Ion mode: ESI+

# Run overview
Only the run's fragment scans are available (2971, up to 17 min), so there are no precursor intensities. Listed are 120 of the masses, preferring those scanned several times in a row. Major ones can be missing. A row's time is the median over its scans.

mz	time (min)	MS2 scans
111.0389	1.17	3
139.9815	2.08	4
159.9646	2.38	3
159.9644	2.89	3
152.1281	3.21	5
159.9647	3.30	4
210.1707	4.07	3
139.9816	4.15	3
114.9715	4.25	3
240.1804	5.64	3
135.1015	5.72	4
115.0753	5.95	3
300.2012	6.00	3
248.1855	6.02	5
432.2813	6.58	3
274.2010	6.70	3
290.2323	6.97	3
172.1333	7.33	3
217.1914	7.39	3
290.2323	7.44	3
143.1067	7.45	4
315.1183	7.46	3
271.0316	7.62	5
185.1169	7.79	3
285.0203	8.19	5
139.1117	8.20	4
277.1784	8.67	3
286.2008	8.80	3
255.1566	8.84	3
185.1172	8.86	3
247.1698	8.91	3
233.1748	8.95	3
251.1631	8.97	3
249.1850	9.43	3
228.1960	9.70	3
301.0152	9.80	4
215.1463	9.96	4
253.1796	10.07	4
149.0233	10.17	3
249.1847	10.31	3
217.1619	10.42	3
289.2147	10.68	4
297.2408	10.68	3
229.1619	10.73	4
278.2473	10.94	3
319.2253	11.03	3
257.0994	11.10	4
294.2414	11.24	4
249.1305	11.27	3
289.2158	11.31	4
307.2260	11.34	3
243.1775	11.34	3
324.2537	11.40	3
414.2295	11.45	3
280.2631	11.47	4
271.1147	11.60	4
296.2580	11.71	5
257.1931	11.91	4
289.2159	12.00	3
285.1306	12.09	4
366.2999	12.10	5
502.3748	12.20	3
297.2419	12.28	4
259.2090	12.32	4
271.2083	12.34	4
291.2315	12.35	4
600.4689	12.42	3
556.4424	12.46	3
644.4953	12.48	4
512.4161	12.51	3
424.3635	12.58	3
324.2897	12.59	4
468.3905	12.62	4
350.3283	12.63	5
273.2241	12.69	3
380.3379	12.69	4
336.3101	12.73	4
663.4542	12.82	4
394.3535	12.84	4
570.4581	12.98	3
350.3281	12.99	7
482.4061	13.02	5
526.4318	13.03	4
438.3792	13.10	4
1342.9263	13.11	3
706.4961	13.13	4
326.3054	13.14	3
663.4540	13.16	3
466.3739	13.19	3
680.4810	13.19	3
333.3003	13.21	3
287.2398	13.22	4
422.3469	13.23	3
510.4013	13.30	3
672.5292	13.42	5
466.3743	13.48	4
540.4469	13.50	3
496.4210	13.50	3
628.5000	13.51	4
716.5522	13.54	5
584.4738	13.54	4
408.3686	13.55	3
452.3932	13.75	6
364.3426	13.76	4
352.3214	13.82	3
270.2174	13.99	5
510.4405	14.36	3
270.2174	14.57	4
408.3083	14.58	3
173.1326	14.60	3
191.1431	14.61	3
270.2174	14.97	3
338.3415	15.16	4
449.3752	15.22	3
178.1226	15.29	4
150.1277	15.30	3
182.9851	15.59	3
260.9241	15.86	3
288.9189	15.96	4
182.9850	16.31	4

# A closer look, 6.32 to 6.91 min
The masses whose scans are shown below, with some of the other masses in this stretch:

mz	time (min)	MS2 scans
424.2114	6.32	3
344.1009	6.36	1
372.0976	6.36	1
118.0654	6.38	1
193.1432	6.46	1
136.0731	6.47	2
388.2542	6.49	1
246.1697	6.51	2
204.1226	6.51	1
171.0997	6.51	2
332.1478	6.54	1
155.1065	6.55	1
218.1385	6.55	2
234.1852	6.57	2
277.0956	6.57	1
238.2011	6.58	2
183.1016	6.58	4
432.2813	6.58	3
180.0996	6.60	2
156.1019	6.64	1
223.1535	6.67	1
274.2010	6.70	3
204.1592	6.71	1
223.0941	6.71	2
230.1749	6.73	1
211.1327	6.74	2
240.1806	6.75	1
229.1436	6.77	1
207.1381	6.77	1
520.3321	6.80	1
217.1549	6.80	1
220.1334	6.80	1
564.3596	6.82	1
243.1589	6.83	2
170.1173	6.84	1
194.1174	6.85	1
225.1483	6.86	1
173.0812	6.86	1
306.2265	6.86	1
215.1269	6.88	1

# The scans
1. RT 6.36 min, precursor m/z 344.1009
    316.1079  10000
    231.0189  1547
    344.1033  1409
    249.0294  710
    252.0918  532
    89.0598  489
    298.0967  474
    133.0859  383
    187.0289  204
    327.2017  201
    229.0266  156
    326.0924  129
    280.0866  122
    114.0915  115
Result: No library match. Tentative formulas, best first: C11H24NO7P2+, score 0.12.

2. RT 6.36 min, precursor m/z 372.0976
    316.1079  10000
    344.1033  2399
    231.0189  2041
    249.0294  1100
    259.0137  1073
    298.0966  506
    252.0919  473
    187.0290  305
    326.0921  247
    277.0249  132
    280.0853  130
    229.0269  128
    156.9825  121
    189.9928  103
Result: Tentative composition C21H14N3O4+.
Fragment ions:
- m/z 298.0966 C19H12N3O+ (C2H2O3 lost)
- m/z 316.1079 C19H14N3O2+ (C2O2 lost)
- m/z 344.1033 C20H14N3O3+ (CO lost)

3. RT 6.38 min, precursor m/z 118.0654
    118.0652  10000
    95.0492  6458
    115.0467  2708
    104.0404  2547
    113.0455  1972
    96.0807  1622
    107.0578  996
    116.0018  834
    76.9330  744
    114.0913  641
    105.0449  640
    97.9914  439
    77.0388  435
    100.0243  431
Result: Tentative composition C8H8N+. The call may need more than this one scan.

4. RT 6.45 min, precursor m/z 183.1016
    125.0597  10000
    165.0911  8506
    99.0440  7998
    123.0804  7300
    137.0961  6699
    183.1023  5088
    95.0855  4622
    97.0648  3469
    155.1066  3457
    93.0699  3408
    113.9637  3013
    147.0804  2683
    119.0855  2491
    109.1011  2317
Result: The ion is C10H15O3+.
Fragment ions:
- m/z 93.0699 C7H9+ (C3H6O3 lost)
- m/z 95.0855 C7H11+ (C3H4O3 lost)
- m/z 97.0648 C6H9O+ (C4H6O2 lost)
- m/z 99.0440 C5H7O2+ (C5H8O lost)
- m/z 109.1011 C8H13+ (C2H2O3 lost)
- m/z 119.0855 C9H11+ (CH2O2 + H2O lost)
- m/z 123.0804 C8H11O+ (C2H4O2 lost)
- m/z 125.0597 C7H9O2+ (C3H6O lost)
- m/z 137.0961 C9H13O+ (CH2O2 lost)
- m/z 147.0804 C10H11O+ (2 H2O lost)
- m/z 155.1066 C9H15O2+ (CO lost)
- m/z 165.0911 C10H13O2+ (H2O lost)
- m/z 183.1023 precursor

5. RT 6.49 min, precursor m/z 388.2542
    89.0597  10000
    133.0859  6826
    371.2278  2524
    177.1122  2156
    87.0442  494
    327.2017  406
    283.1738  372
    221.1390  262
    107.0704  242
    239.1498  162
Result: [M+NH4]+ of C16H34O9: Octaethylene glycol, OCCOCCOCCOCCOCCOCCOCCOCCO.
Fragment ions:
- m/z 87.0442 C4H7O2+
- m/z 89.0597 C4H9O2+ (piece *CCOCCO)
- m/z 133.0859 C6H13O3+ (piece *CCOCCOCCO)
- m/z 177.1122 C8H17O4+ (piece *CCOCCOCCOCCO)
- m/z 327.2017 C14H31O8+ (piece *OCCOCCOCCOCCOCCOCCOCCO)
- m/z 371.2278 C16H35O9+ (NH3 lost)
Chance of each structure for C16H34O9 [M+NH4]+:
- Octaethylene glycol, OCCOCCOCCOCCOCCOCCOCCOCCO, p=0.91
- not listed, p=0.09

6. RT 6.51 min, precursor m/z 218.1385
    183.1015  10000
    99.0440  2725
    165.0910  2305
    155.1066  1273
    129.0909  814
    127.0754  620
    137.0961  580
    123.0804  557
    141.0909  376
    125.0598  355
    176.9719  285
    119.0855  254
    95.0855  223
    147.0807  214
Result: The ion is C10H20NO4+.
Fragment ions:
- m/z 99.0440 C5H7O2+
- m/z 123.0804 C8H11O+
- m/z 127.0754 C7H11O2+ (C3H9NO2 lost)
- m/z 129.0909 C7H13O2+ (C3H7NO2 lost)
- m/z 137.0961 C9H13O+
- m/z 155.1066 C9H15O2+ (CH5NO2 lost)
- m/z 165.0910 C10H13O2+ (2 H2O + NH3 lost)
- m/z 183.1015 C10H15O3+ (H2O + NH3 lost)

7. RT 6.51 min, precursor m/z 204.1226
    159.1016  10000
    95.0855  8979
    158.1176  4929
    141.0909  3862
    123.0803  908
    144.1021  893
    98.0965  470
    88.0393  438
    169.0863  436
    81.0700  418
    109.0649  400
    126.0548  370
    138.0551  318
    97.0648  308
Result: The ion is C9H18NO4+.
Fragment ions:
- m/z 81.0700 C6H9+
- m/z 88.0393 C3H6NO2+
- m/z 95.0855 C7H11+
- m/z 98.0965 C6H12N+
- m/z 123.0803 C8H11O+
- m/z 141.0909 C8H13O2+ (CH5NO2 lost)
- m/z 144.1021 C7H14NO2+ (C2H4O2 lost)
- m/z 158.1176 C8H16NO2+ (CH2O2 lost)
- m/z 159.1016 C8H15O3+ (CH3NO lost)
- m/z 169.0863 C9H13O3+ (H2O + NH3 lost)

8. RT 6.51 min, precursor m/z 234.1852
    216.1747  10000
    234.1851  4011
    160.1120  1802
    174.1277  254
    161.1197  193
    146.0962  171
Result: C15H24NO+; most likely C15H23NO as [M+H]+. No structure assigned.
Fragment ions:
- m/z 160.1120 C11H14N+ (C4H10O lost)
- m/z 216.1747 C15H22N+ (H2O lost)
- m/z 234.1851 precursor
Chance of each structure for C15H23NO [M+H]+:
- Cananodine, Cc1ccc2c(n1)CC(C(C)(C)O)CCC2C, p=0.10
- not listed, p=0.90

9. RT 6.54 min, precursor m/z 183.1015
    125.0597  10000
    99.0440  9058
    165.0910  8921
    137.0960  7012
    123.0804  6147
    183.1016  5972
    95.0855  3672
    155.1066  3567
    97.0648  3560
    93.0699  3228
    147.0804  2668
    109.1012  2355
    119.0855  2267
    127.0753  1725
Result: The ion is C10H15O3+.
Fragment ions:
- m/z 93.0699 C7H9+ (C3H6O3 lost)
- m/z 95.0855 C7H11+ (C3H4O3 lost)
- m/z 97.0648 C6H9O+ (C4H6O2 lost)
- m/z 99.0440 C5H7O2+ (C5H8O lost)
- m/z 109.1012 C8H13+ (C2H2O3 lost)
- m/z 119.0855 C9H11+ (CH2O2 + H2O lost)
- m/z 123.0804 C8H11O+ (C2H4O2 lost)
- m/z 125.0597 C7H9O2+ (C3H6O lost)
- m/z 127.0753 C7H11O2+ (C3H4O lost)
- m/z 137.0960 C9H13O+ (CH2O2 lost)
- m/z 147.0804 C10H11O+ (2 H2O lost)
- m/z 155.1066 C9H15O2+ (CO lost)
- m/z 165.0910 C10H13O2+ (H2O lost)
- m/z 183.1016 precursor

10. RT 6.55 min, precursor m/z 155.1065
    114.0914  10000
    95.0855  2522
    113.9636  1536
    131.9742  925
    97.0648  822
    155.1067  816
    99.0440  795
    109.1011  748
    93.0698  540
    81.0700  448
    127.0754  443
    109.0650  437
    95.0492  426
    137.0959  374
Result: C9H15O2+; most likely C9H14O2 as [M+H]+. No structure assigned. Some main peaks are unassigned, so the spectrum may be mixed.

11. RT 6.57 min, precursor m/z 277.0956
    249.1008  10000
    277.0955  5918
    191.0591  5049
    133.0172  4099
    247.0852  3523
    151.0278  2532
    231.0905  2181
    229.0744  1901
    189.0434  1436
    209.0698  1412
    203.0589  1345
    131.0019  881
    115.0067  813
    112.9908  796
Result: Likely calcium adduct ion: CaC10H21O6+.

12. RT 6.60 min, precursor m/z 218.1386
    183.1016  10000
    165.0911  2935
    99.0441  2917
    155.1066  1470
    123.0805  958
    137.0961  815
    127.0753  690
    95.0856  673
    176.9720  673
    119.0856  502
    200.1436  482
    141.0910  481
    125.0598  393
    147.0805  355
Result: The ion is C10H20NO4+.
Fragment ions:
- m/z 95.0856 C7H11+
- m/z 99.0441 C5H7O2+
- m/z 119.0856 C9H11+
- m/z 123.0805 C8H11O+
- m/z 127.0753 C7H11O2+ (C3H9NO2 lost)
- m/z 137.0961 C9H13O+
- m/z 141.0910 C8H13O2+ (C2H7NO2 lost)
- m/z 155.1066 C9H15O2+ (CH5NO2 lost)
- m/z 165.0911 C10H13O2+ (2 H2O + NH3 lost)
- m/z 183.1016 C10H15O3+ (H2O + NH3 lost)

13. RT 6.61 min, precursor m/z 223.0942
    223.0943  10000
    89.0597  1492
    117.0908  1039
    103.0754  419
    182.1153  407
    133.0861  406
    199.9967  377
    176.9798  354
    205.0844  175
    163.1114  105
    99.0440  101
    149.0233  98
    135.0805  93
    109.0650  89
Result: C10H16NaO4+; most likely C10H16O4 as [M+Na]+. No structure assigned. This ion alone may not settle the call.
Fragment ions:
- m/z 89.0597 C4H9O2+
- m/z 99.0440 C5H7O2+
- m/z 103.0754 C5H11O2+
- m/z 109.0650 C7H9O+
- m/z 117.0908 C6H13O2+
- m/z 133.0861 C6H13O3+ (C4H3NaO lost)
- m/z 135.0805 C9H11O+
- m/z 205.0844 C10H14NaO3+ (H2O lost)
- m/z 223.0943 precursor

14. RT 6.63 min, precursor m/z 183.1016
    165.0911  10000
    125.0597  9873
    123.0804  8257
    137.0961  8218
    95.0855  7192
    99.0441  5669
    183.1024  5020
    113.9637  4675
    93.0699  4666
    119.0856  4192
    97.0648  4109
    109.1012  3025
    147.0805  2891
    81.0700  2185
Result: The ion is C10H15O3+.
Fragment ions:
- m/z 81.0700 C6H9+
- m/z 93.0699 C7H9+ (C3H6O3 lost)
- m/z 95.0855 C7H11+ (C3H4O3 lost)
- m/z 97.0648 C6H9O+ (C4H6O2 lost)
- m/z 99.0441 C5H7O2+ (C5H8O lost)
- m/z 109.1012 C8H13+ (C2H2O3 lost)
- m/z 119.0856 C9H11+ (CH2O2 + H2O lost)
- m/z 123.0804 C8H11O+ (C2H4O2 lost)
- m/z 125.0597 C7H9O2+ (C3H6O lost)
- m/z 137.0961 C9H13O+ (CH2O2 lost)
- m/z 147.0805 C10H11O+ (2 H2O lost)
- m/z 165.0911 C10H13O2+ (H2O lost)
- m/z 183.1024 precursor

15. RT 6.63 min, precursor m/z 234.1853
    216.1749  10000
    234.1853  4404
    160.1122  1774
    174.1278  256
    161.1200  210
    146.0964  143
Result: C15H24NO+; most likely C15H23NO as [M+H]+. No structure assigned.
Fragment ions:
- m/z 160.1122 C11H14N+ (C4H10O lost)
- m/z 216.1749 C15H22N+ (H2O lost)
- m/z 234.1853 precursor
Chance of each structure for C15H23NO [M+H]+:
- Cananodine, Cc1ccc2c(n1)CC(C(C)(C)O)CCC2C, p=0.10
- not listed, p=0.90

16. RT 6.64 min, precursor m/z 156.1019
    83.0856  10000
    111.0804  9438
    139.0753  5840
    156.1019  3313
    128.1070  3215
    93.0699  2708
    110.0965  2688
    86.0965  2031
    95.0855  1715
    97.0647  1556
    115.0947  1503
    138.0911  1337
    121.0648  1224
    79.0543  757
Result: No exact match. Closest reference: Norepinephrine, NCC(O)c1ccc(O)c(O)c1 ([M+H-H2O]+ 152.0706), shifted by +4.0313 (+H4). That gives C8H14NO2+. Treat the relationship as a lead only.
Fragment ions:
- m/z 79.0543 C6H7+ (C2H7NO2 lost)
- m/z 83.0856 C6H11+ (C2H3NO2 lost)
- m/z 93.0699 C7H9+ (CH5NO2 lost)
- m/z 95.0855 C7H11+ (CH3NO2 lost)
- m/z 97.0647 C6H9O+ (C2H5NO lost)
- m/z 110.0965 C7H12N+ (CH2O2 lost)
- m/z 111.0804 C7H11O+ (CH3NO lost)
- m/z 128.1070 C7H14NO+ (CO lost)
- m/z 138.0911 C8H12NO+ (H2O lost)
- m/z 139.0753 C8H11O2+ (NH3 lost)
- m/z 156.1019 precursor

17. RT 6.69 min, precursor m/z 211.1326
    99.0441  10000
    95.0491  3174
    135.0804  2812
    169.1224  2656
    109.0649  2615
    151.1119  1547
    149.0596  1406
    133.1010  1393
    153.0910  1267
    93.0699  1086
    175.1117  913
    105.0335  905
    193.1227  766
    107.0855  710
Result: The ion is C12H19O3+.
Fragment ions:
- m/z 93.0699 C7H9+
- m/z 95.0491 C6H7O+
- m/z 99.0441 C5H7O2+
- m/z 105.0335 C7H5O+
- m/z 107.0855 C8H11+
- m/z 109.0649 C7H9O+
- m/z 133.1010 C10H13+ (C2H6O3 lost)
- m/z 135.0804 C9H11O+ (C3H8O2 lost)
- m/z 149.0596 C9H9O2+
- m/z 151.1119 C10H15O+ (C2H4O2 lost)
- m/z 153.0910 C9H13O2+ (C3H6O lost)
- m/z 169.1224 C10H17O2+ (C2H2O lost)
- m/z 175.1117 C12H15O+ (2 H2O lost)
- m/z 193.1227 C12H17O2+ (H2O lost)

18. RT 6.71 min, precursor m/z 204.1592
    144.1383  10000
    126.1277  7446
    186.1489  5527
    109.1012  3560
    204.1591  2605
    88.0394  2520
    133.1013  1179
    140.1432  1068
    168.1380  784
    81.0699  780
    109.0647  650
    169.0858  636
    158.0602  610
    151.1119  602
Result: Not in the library, but it fragments like 2-amino-3-hydroxynonanoic acid (CCCCCCC(O)C(N)C(=O)O) offset by +14.0157 = +CH2. Likely C10H21NO3, observed as [M+H]+. The scaffold is a hypothesis.
Fragment ions:
- m/z 81.0699 C6H9+
- m/z 88.0394 C3H6NO2+
- m/z 109.0647 C7H9O+
- m/z 109.1012 C8H13+
- m/z 126.1277 C8H16N+ (C2H6O3 lost)
- m/z 140.1432 C9H18N+ (CH2O2 + H2O lost)
- m/z 144.1383 C8H18NO+ (C2H4O2 lost)
- m/z 151.1119 C10H15O+ (2 H2O + NH3 lost)
- m/z 168.1380 C10H18NO+ (2 H2O lost)
- m/z 186.1489 C10H20NO2+ (H2O lost)
- m/z 204.1591 precursor

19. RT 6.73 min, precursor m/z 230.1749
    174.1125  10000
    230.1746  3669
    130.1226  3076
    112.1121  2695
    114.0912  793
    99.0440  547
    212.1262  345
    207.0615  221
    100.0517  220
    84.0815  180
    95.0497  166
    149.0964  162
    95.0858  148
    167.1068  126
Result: [M+H]+ of C12H23NO3, probably Icaridin, CCC(C)OC(=O)N1CCCCC1CCO.
Fragment ions:
- m/z 99.0440 C5H7O2+
- m/z 112.1121 C7H14N+
- m/z 114.0912 C6H12NO+
- m/z 130.1226 C7H16NO+ (piece *N1CCCCC1CCO)
- m/z 174.1125 C8H16NO3+ (piece *OC(=O)N1CCCCC1CCO)
- m/z 230.1746 precursor
Chance of each structure for C12H23NO3 [M+H]+:
- Icaridin, CCC(C)OC(=O)N1CCCCC1CCO, p=0.81
- not listed, p=0.19

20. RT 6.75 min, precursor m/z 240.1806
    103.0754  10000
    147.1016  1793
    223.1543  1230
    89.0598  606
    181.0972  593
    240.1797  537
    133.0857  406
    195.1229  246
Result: [M+NH4]+ of C10H22O5: Tetraglyme, COCCOCCOCCOCCOC.
Fragment ions:
- m/z 89.0598 C4H9O2+ (piece *COCCOC)
- m/z 103.0754 C5H11O2+ (piece *CCOCCOC)
- m/z 147.1016 C7H15O3+ (piece *CCOCCOCCOC)
- m/z 223.1543 C10H23O5+ (NH3 lost)
- m/z 240.1797 precursor
Chance of each structure for C10H22O5 [M+NH4]+:
- Tetraglyme, COCCOCCOCCOCCOC, p=0.97
- not listed, p=0.03

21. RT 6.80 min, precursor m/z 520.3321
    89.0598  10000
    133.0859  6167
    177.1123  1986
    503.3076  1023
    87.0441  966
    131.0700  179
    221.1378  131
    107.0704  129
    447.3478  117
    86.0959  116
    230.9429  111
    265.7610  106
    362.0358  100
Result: Putatively undecaethylene glycol (C22H46O12, [M+NH4]+): OCCOCCOCCOCCOCCOCCOCCOCCOCCOCCOCCO.
Fragment ions:
- m/z 87.0441 C4H7O2+
- m/z 89.0598 C4H9O2+ (piece *CCOCCO)
- m/z 131.0700 C6H11O3+
- m/z 133.0859 C6H13O3+ (piece *CCOCCOCCO)
- m/z 177.1123 C8H17O4+ (piece *CCOCCOCCOCCO)
- m/z 221.1378 C10H21O5+ (piece *CCOCCOCCOCCOCCO)
- m/z 503.3076 C22H47O12+ (NH3 lost)

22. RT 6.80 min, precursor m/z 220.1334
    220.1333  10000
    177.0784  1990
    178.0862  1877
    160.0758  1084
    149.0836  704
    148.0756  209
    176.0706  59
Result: C13H18NO2+; most likely C13H17NO2 as [M+H]+. No structure assigned.
Fragment ions:
- m/z 148.0756 C9H10NO+ (C4H8O lost)
- m/z 149.0836 C9H11NO+•
- m/z 160.0758 C10H10NO+ (C3H8O lost)
- m/z 177.0784 C10H11NO2+•
- m/z 178.0862 C10H12NO2+ (C3H6 lost)
- m/z 220.1333 precursor

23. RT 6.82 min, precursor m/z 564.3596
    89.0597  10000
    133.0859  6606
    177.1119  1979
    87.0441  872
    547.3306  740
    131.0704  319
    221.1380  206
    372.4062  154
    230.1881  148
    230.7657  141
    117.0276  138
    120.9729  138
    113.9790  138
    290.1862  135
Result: [M+NH4]+ of dodecaethylene glycol (C24H50O13); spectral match. OCCOCCOCCOCCOCCOCCOCCOCCOCCOCCOCCOCCO.
Fragment ions:
- m/z 87.0441 C4H7O2+
- m/z 89.0597 C4H9O2+ (piece *CCOCCO)
- m/z 131.0704 C6H11O3+
- m/z 133.0859 C6H13O3+ (piece *CCOCCOCCO)
- m/z 177.1119 C8H17O4+ (piece *CCOCCOCCOCCO)
- m/z 221.1380 C10H21O5+ (piece *CCOCCOCCOCCOCCO)
- m/z 547.3306 C24H51O13+ (NH3 lost)

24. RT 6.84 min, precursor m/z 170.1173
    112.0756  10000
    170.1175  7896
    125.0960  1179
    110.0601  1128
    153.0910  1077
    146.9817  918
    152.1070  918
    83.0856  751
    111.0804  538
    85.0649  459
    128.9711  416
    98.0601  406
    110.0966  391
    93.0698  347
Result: The ion is C9H16NO2+.
Fragment ions:
- m/z 83.0856 C6H11+ (C3H5NO2 lost)
- m/z 85.0649 C5H9O+ (C4H7NO lost)
- m/z 98.0601 C5H8NO+ (C4H8O lost)
- m/z 110.0601 C6H8NO+ (C3H8O lost)
- m/z 111.0804 C7H11O+ (C2H5NO lost)
- m/z 112.0756 C6H10NO+ (C3H6O lost)
- m/z 125.0960 C8H13O+ (CH3NO lost)
- m/z 152.1070 C9H14NO+ (H2O lost)
- m/z 153.0910 C9H13O2+ (NH3 lost)
- m/z 170.1175 precursor

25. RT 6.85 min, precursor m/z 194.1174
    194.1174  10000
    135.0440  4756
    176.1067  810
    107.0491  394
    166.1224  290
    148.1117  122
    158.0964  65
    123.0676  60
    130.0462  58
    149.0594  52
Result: C11H16NO2+; most likely C11H15NO2 as [M+H]+. No structure assigned.
Fragment ions:
- m/z 107.0491 C7H7O+ (C4H9NO lost)
- m/z 135.0440 C8H7O2+ (C3H9N lost)
- m/z 166.1224 C10H16NO+ (CO lost)
- m/z 176.1067 C11H14NO+ (H2O lost)
- m/z 194.1174 precursor
Chance of each structure for C11H15NO2 [M+H]+:
- 2-phenyl-2-(propylamino)acetic acid, CCCNC(C(=O)O)c1ccccc1, p=0.09
- 2-phenyl-2-(trimethylazaniumyl)acetate, C[N+](C)(C)C(C(=O)[O-])c1ccccc1, p=0.07
- not listed, p=0.84

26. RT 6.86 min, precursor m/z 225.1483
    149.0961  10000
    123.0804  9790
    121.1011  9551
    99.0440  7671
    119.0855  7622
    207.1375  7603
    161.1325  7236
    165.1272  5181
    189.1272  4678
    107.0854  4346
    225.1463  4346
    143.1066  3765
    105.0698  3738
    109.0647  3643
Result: The ion is C13H21O3+.
Fragment ions:
- m/z 99.0440 C5H7O2+
- m/z 105.0698 C8H9+
- m/z 107.0854 C8H11+
- m/z 109.0647 C7H9O+
- m/z 119.0855 C9H11+
- m/z 121.1011 C9H13+
- m/z 123.0804 C8H11O+
- m/z 143.1066 C8H15O2+ (C5H6O lost)
- m/z 149.0961 C10H13O+ (C3H8O2 lost)
- m/z 161.1325 C12H17+ (CH2O2 + H2O lost)
- m/z 165.1272 C11H17O+ (C2H4O2 lost)
- m/z 189.1272 C13H17O+ (2 H2O lost)
- m/z 207.1375 C13H19O2+ (H2O lost)
- m/z 225.1463 precursor

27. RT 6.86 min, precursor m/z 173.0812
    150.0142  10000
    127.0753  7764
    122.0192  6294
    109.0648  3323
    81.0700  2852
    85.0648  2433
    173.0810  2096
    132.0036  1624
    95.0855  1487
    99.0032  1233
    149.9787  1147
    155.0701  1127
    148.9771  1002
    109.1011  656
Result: Tentative composition C8H13O4+. The call may need more than this one scan. Some main peaks are unassigned, so the spectrum may be mixed.

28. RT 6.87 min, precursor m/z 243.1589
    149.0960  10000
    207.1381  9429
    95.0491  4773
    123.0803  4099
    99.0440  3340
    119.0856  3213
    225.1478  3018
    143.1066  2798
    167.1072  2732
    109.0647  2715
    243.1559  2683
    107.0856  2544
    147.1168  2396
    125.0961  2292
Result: The ion is C13H23O4+.
Fragment ions:
- m/z 95.0491 C6H7O+
- m/z 99.0440 C5H7O2+
- m/z 107.0856 C8H11+
- m/z 109.0647 C7H9O+
- m/z 119.0856 C9H11+
- m/z 123.0803 C8H11O+
- m/z 125.0961 C8H13O+
- m/z 143.1066 C8H15O2+
- m/z 147.1168 C11H15+
- m/z 149.0960 C10H13O+
- m/z 167.1072 C10H15O2+ (C3H8O2 lost)
- m/z 207.1381 C13H19O2+ (2 H2O lost)
- m/z 225.1478 C13H21O3+ (H2O lost)

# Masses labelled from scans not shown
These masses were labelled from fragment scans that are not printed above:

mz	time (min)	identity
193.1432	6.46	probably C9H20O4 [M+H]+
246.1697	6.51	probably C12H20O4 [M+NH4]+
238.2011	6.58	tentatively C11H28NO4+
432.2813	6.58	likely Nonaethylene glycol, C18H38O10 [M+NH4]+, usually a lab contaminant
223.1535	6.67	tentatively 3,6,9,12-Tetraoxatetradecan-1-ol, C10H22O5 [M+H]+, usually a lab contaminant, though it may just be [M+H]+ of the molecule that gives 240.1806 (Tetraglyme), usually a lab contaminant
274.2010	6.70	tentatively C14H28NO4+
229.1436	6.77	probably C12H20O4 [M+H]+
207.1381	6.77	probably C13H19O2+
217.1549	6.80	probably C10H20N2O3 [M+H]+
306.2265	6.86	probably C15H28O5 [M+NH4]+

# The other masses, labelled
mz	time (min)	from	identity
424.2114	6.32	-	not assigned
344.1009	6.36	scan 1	not assigned
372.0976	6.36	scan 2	tentatively C21H14N3O4+
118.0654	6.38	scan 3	tentatively C8H8N+
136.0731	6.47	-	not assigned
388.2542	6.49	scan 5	Octaethylene glycol, C16H34O9 [M+NH4]+, usually a lab contaminant
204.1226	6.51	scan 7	C9H18NO4+
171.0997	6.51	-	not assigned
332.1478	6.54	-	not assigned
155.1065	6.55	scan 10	probably C9H14O2 [M+H]+ (the spectrum may be mixed)
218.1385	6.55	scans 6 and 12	C10H20NO4+
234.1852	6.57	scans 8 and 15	probably C15H23NO [M+H]+
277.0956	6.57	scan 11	probably a calcium adduct ion
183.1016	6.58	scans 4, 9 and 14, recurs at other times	C10H15O3+ (perhaps background, or a peak's tail)
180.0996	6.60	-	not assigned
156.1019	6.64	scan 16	C8H14NO2+
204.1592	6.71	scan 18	probably C10H21NO3 [M+H]+
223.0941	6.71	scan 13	probably C10H16O4 [M+Na]+
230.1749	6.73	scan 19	likely Icaridin, C12H23NO3 [M+H]+
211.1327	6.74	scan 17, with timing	probably [M+H-H2O]+ of the molecule that gives 229.1436 (C12H20O4)
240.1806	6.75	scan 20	Tetraglyme, C10H22O5 [M+NH4]+, usually a lab contaminant
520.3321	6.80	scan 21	putatively undecaethylene glycol, C22H46O12 [M+NH4]+, usually a lab contaminant
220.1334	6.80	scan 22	probably C13H17NO2 [M+H]+
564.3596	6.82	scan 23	putatively dodecaethylene glycol, C24H50O13 [M+NH4]+, usually a lab contaminant
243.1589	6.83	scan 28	C13H23O4+
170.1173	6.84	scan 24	C9H16NO2+
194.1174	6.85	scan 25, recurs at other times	probably C11H15NO2 [M+H]+ (perhaps background, or a peak's tail)
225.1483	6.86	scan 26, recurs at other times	C13H21O3+ (perhaps background, or a peak's tail)
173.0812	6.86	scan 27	tentatively C8H13O4+ (the spectrum may be mixed)
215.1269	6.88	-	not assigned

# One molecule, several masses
- At 6.77 min, 2 masses probably come from one molecule, C12H20O4: 229.1436 [M+H]+ and 211.1327 [M+H-H2O]+.